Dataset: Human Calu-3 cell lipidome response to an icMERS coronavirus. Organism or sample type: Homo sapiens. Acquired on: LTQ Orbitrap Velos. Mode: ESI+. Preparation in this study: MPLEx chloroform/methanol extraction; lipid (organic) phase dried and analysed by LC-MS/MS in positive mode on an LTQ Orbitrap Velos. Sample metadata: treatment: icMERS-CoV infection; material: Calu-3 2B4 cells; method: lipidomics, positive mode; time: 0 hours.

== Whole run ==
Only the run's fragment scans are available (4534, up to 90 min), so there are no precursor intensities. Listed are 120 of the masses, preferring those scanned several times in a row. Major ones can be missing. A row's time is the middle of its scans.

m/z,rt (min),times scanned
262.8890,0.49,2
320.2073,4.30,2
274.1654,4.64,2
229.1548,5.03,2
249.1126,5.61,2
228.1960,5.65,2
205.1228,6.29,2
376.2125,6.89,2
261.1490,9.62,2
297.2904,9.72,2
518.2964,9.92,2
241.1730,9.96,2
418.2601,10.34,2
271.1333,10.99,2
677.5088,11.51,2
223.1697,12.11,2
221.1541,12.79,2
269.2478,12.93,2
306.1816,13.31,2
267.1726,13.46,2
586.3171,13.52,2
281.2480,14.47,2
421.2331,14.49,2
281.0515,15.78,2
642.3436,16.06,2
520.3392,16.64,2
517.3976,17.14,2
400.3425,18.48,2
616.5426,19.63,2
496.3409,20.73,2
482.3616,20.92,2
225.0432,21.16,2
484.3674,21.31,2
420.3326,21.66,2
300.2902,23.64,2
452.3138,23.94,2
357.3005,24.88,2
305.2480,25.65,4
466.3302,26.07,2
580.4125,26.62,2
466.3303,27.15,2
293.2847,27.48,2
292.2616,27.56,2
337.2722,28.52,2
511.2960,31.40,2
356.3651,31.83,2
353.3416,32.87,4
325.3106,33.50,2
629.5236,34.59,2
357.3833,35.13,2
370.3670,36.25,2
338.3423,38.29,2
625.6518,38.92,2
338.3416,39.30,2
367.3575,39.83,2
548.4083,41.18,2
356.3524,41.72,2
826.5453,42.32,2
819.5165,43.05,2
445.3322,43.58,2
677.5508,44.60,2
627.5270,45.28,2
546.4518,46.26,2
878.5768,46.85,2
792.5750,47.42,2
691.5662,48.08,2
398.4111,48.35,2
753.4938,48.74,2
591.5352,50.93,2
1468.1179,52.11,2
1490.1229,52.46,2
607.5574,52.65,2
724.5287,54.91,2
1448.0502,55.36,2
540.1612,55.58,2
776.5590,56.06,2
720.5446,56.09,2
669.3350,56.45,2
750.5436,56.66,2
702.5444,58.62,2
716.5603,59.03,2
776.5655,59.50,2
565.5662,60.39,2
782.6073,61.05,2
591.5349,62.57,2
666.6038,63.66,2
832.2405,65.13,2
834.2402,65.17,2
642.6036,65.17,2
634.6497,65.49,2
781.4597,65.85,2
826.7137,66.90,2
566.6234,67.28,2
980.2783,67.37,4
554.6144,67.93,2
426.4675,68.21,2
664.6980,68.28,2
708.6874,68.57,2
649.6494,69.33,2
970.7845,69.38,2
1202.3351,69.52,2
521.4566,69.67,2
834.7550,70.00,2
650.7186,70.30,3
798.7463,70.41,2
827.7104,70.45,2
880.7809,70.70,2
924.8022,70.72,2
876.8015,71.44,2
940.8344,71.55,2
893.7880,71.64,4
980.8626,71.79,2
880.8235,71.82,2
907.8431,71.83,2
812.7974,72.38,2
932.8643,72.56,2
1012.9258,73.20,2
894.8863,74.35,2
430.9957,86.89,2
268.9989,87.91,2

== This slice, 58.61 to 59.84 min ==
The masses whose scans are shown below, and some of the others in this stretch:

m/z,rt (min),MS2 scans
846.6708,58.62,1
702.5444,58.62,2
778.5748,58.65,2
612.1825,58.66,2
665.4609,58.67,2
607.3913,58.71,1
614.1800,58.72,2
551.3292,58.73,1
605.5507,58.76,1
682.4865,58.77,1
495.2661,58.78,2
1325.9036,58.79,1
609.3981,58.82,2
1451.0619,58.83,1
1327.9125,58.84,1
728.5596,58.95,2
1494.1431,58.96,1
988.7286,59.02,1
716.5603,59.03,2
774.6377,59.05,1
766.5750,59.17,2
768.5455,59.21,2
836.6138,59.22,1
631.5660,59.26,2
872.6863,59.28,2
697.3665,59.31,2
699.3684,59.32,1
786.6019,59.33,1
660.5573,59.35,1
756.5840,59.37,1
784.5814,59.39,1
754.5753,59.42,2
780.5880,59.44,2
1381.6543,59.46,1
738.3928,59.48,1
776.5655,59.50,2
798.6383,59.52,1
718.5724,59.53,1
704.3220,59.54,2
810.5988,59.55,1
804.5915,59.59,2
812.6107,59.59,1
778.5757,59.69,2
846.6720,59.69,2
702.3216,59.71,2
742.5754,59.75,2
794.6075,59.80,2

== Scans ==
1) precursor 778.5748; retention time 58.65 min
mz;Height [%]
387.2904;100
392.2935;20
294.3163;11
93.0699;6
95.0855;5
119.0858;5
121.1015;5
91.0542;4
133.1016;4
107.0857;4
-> Ion formula C45H81NO7P+; adduct and structure open. Estimated probability 1.00.
Assigned peaks: 91.0542 C7H7+ | 93.0699 C7H9+ | 95.0855 C7H11+ | 107.0857 C8H11+ | 119.0858 C9H11+ | 121.1015 C9H13+ | 133.1016 C10H13+ | 294.3163 C20H40N+ | 387.2904 C25H39O3+ | 392.2935 C20H43NO4P+

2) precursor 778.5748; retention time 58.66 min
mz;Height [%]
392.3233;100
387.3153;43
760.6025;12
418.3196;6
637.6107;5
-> Tentative composition C45H81NO7P+. A better scan would help confirm this.

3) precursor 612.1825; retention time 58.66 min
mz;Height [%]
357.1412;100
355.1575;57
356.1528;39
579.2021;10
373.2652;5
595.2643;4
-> Likely siloxane background ion. A better scan would help confirm this. Estimated probability 0.93.

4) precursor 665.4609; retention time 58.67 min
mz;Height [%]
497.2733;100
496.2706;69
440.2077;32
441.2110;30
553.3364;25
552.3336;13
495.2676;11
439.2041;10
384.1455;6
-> Tentative composition C42H64O4P+. What was isolated is the M+2 isotope of that ion.

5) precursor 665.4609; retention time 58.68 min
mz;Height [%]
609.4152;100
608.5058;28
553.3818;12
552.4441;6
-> Tentative composition C42H64O4P+. What was isolated is the M+2 isotope of that ion.

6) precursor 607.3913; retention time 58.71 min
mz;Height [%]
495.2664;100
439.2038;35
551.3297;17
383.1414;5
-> C38H56O4P+; most likely C38H55O4P as [M+H]+. No structure assigned. Estimated probability 0.88.
Assigned peaks: 383.1414 C22H24O4P+ | 439.2038 C26H32O4P+ (loss of C12H24) | 495.2664 C30H40O4P+ (loss of C8H16) | 551.3297 C34H48O4P+ (loss of C4H8)
Structure candidates for C38H55O4P [M+H]+, most likely first: CC(C)(C)c1ccc(OP(=O)(Oc2ccc(C(C)(C)C)cc2C(C)(C)C)Oc2ccc(C(C)(C)C)cc2C(C)(C)C)cc1 (in silico) 16% | (2-tert-butylphenyl) bis(2,4-ditert-butylphenyl) phosphate, CC(C)(C)c1ccc(OP(=O)(Oc2ccccc2C(C)(C)C)Oc2ccc(C(C)(C)C)cc2C(C)(C)C)c(C(C)(C)C)c1 4% | other 80%

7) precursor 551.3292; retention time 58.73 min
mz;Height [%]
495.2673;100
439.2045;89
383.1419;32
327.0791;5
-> [M+H]+ of C34H47O4P; best candidate, uncertain: bis(2,4-ditert-butylphenyl) phenyl phosphate, CC(C)(C)c1ccc(OP(=O)(Oc2ccccc2)Oc2ccc(C(C)(C)C)cc2C(C)(C)C)c(C(C)(C)C)c1. Estimated probability 0.55.
Assigned peaks: 327.0791 C18H16O4P+ | 383.1419 C22H24O4P+ (loss of C12H24) | 439.2045 C26H32O4P+ (loss of C8H16) | 495.2673 C30H40O4P+ (loss of C4H8)
Structure candidates for C34H47O4P [M+H]+, most likely first: bis(2,4-ditert-butylphenyl) phenyl phosphate, CC(C)(C)c1ccc(OP(=O)(Oc2ccccc2)Oc2ccc(C(C)(C)C)cc2C(C)(C)C)c(C(C)(C)C)c1 55% | other 45%

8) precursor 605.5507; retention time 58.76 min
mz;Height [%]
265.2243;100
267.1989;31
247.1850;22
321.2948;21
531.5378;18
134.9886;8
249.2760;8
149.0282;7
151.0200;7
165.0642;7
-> Ion formula C39H73O4+; adduct and structure open. A better scan would help confirm this.

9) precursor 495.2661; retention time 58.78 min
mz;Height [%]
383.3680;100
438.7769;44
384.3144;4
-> Ion formula C30H40O4P+; adduct and structure open. A better scan would help confirm this.

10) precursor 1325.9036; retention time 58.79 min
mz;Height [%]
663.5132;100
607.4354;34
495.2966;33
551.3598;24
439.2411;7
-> Ion formula C84H127O8P2+; adduct and structure open. Another ion of the same compound would help confirm this. Much of the strong signal is not assigned to this ion.

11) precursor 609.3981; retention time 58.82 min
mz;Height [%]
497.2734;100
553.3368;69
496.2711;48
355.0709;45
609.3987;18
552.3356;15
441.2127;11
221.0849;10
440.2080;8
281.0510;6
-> Likely siloxane background ion. Estimated probability 0.95.

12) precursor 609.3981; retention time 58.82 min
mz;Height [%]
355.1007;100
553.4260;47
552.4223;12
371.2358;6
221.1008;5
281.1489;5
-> Tentative composition C38H56O4P+. What was isolated is the M+2 isotope of that ion.

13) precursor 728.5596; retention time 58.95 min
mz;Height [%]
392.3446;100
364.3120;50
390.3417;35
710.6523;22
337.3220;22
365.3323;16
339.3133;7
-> Tentative composition C41H79NO7P+. A better scan would help confirm this. Estimated probability 0.77.

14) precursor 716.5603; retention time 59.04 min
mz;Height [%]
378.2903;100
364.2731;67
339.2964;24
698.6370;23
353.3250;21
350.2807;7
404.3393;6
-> Ion formula C40H79NO7P+; adduct and structure open. Estimated probability 0.98. Likely class: Glycerophospholipids. A better scan would help confirm this.

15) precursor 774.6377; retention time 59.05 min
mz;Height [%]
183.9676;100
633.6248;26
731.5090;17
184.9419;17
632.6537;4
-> Tentative composition C44H89NO7P+. Much of the strong signal is not assigned to this ion.

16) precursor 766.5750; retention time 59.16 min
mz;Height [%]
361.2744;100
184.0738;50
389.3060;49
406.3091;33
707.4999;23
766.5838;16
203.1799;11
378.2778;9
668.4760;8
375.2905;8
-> Ion formula C44H81NO7P+; adduct and structure open. Estimated probability 1.00.
Assigned peaks: 184.0738 C5H15NO4P+ | 203.1799 C15H23+ | 361.2744 C23H37O3+ | 375.2905 C24H39O3+ | 378.2778 C19H41NO4P+ | 389.3060 C25H41O3+ | 406.3091 C21H45NO4P+ | 707.4999 C41H72O7P+ (loss of C3H9N) | 766.5838 precursor

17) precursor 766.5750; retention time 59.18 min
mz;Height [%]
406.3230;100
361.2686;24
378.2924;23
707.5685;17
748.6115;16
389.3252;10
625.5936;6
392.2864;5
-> Tentative composition C44H81NO7P+. A better scan would help confirm this. Estimated probability 0.78.
Assigned peaks: 625.5936 C43H77O2+ (loss of CH4NO5P)

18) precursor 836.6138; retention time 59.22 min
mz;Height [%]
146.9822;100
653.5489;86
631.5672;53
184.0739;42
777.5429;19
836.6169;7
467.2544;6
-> C46H88NNaO8P+; most likely C46H88NO8P as [M+Na]+. No structure assigned. A better scan would help confirm this. Estimated probability 0.81.
Assigned peaks: 146.9822 C2H5NaO4P+ | 467.2544 C23H41NaO6P+ | 777.5429 C43H79NaO8P+ (loss of C3H9N) | 836.6169 precursor

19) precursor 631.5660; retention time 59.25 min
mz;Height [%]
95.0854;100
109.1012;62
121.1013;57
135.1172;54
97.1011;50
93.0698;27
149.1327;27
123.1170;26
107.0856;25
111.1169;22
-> Ion formula C41H75O4+; adduct and structure open. Estimated probability 0.99.
Assigned peaks: 93.0698 C7H9+ | 95.0854 C7H11+ | 97.1011 C7H13+ | 107.0856 C8H11+ | 109.1012 C8H13+ | 111.1169 C8H15+ | 121.1013 C9H13+ | 123.1170 C9H15+ | 135.1172 C10H15+ | 149.1327 C11H17+

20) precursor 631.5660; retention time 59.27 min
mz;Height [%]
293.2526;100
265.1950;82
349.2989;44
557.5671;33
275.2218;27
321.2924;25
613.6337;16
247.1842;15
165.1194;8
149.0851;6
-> Tentative composition C41H75O4+. A better scan would help confirm this.

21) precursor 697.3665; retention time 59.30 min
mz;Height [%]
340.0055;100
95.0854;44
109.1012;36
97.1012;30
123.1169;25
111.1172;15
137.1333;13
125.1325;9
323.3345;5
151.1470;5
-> Small ions: 137.1333 C10H17+, 125.1325 C9H17+, 123.1169 C9H15+, 111.1172 C8H15+, 109.1012 C8H13+, 97.1012 C7H13+, 95.0854 C7H11+.

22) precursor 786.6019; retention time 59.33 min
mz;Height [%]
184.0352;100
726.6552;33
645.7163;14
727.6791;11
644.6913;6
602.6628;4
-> Tentative composition C44H85NO8P+. A better scan would help confirm this.

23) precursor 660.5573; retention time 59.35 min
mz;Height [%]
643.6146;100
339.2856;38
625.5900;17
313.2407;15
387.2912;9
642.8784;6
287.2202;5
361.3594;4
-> Tentative composition C41H74NO5+. Much of the strong signal is not assigned to this ion.

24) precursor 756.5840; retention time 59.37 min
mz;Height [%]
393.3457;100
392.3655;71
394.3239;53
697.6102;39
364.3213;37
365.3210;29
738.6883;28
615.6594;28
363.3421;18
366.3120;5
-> Tentative composition C43H81NO7P+. What was isolated is the M+2 isotope of that ion.

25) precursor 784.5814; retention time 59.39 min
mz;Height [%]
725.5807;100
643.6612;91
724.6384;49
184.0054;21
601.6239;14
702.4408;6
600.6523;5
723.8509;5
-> Tentative composition C42H84NNaO8P+. Another ion of the same compound would help confirm this. Much of the strong signal is not assigned to this ion.

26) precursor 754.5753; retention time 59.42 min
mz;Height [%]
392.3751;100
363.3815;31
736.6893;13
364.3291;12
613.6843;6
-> Ion formula C43H81NO7P+; adduct and structure open. A better scan would help confirm this. Much of the strong signal is not assigned to this ion.

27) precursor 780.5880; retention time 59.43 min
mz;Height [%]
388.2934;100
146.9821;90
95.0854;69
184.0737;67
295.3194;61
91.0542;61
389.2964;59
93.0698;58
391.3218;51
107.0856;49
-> Tentative composition C45H83NO7P+. A better scan would help confirm this. Estimated probability 0.57.
Assigned peaks: 91.0542 C7H7+ | 93.0698 C7H9+ | 95.0854 C7H11+ | 107.0856 C8H11+ | 184.0737 C5H15NO4P+ | 391.3218 C25H43O3+

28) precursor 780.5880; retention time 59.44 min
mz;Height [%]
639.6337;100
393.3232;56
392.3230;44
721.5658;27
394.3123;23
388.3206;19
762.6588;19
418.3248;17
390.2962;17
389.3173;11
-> Tentative composition C45H83NO7P+. A better scan would help confirm this.

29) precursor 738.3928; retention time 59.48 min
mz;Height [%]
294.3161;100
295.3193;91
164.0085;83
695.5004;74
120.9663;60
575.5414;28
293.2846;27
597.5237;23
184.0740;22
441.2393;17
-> No annotation.

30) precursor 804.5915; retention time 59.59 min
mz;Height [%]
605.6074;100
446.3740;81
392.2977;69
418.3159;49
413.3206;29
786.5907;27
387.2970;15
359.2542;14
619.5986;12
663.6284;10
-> Ion formula C47H83NO7P+; adduct and structure open. A better scan would help confirm this.

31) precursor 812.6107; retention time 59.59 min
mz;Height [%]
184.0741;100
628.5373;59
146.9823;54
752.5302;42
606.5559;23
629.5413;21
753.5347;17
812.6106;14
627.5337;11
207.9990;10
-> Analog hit: PC 36:1 | [M+Na]+ | delta +2.0157 | +H2. (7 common, 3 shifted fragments) Formula C44H88NO8P, [M+Na]+. The scaffold is a hypothesis.
Assigned peaks: 146.9823 C2H5NaO4P+ | 812.6106 precursor

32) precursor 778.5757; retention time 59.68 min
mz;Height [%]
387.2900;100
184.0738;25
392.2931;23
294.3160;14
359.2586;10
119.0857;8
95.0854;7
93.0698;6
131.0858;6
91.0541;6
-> Ion formula C45H81NO7P+; adduct and structure open. Estimated probability 1.00. Likely class: Glycerophospholipids.
Assigned peaks: 91.0541 C7H7+ | 93.0698 C7H9+ | 95.0854 C7H11+ | 119.0857 C9H11+ | 131.0858 C10H11+ | 184.0738 C5H15NO4P+ | 294.3160 C20H40N+ | 359.2586 C23H35O3+ | 387.2900 C25H39O3+ | 392.2931 C20H43NO4P+

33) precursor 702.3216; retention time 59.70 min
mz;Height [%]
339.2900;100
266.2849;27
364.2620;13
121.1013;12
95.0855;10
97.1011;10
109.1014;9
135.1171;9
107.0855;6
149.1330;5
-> Small ions: 149.1330 C11H17+, 135.1171 C10H15+, 121.1013 C9H13+, 109.1014 C8H13+, 107.0855 C8H11+, 97.1011 C7H13+, 95.0855 C7H11+.

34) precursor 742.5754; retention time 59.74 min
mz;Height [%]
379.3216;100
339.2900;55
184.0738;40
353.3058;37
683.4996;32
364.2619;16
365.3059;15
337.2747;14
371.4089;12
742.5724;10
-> C42H81NO7P+; most likely C42H80NO7P as [M+H]+. No structure assigned. Estimated probability 0.91. Likely class: Glycerophospholipids.
Assigned peaks: 184.0738 C5H15NO4P+ | 337.2747 C21H37O3+ | 339.2900 C21H39O3+ | 353.3058 C22H41O3+ | 364.2619 C18H39NO4P+ | 365.3059 C23H41O3+ | 379.3216 C24H43O3+ | 683.4996 C39H72O7P+ (loss of C3H9N) | 742.5724 precursor

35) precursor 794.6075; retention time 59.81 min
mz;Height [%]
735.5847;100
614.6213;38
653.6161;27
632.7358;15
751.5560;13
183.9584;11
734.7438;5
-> Ion formula C46H85NO7P+; adduct and structure open. A better scan would help confirm this. Much of the strong signal is not assigned to this ion.

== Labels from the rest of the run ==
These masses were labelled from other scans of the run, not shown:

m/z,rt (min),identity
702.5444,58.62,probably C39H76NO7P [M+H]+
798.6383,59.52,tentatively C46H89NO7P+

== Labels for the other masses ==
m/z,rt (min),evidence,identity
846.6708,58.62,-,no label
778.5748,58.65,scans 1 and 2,C45H81NO7P+
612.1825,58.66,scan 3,probably a siloxane background ion
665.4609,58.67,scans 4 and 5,perhaps an isotope peak of C42H64O4P+
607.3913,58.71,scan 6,probably C38H55O4P [M+H]+
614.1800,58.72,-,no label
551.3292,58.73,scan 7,"tentatively bis(2,4-ditert-butylphenyl) phenyl phosphate, C34H47O4P [M+H]+, usually a lab contaminant"
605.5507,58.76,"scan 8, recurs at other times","probably C39H73O4+ (perhaps background, or a peak's tail)"
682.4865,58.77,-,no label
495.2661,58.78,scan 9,probably C30H40O4P+
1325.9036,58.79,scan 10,probably C84H127O8P2+ (the spectrum may be mixed)
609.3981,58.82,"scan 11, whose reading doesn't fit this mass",no label
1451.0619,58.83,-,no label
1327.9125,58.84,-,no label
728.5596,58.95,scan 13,tentatively C41H79NO7P+
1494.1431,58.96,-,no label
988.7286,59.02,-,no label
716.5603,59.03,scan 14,probably C40H79NO7P+
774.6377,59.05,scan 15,tentatively C44H89NO7P+ (the spectrum may be mixed)
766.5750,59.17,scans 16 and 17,C44H81NO7P+
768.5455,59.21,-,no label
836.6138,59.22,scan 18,probably C46H88NO8P [M+Na]+
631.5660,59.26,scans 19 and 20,C41H75O4+
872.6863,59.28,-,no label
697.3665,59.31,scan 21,no label
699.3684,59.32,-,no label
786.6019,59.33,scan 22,tentatively C44H85NO8P+
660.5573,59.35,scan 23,tentatively C41H74NO5+ (the spectrum may be mixed)
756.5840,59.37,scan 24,perhaps an isotope peak of C43H81NO7P+
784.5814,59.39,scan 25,tentatively C42H84NNaO8P+ (the spectrum may be mixed)
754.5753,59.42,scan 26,probably C43H81NO7P+ (the spectrum may be mixed)
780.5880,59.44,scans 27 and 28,tentatively C45H83NO7P+
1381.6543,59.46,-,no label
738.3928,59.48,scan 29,no label
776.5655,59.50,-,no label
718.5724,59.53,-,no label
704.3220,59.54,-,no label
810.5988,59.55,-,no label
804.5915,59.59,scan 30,probably C47H83NO7P+
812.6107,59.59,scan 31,probably C44H88NO8P [M+Na]+
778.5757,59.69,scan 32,C45H81NO7P+
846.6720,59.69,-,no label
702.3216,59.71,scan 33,no label
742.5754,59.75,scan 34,probably C42H80NO7P [M+H]+
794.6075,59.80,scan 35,probably C46H85NO7P+ (the spectrum may be mixed)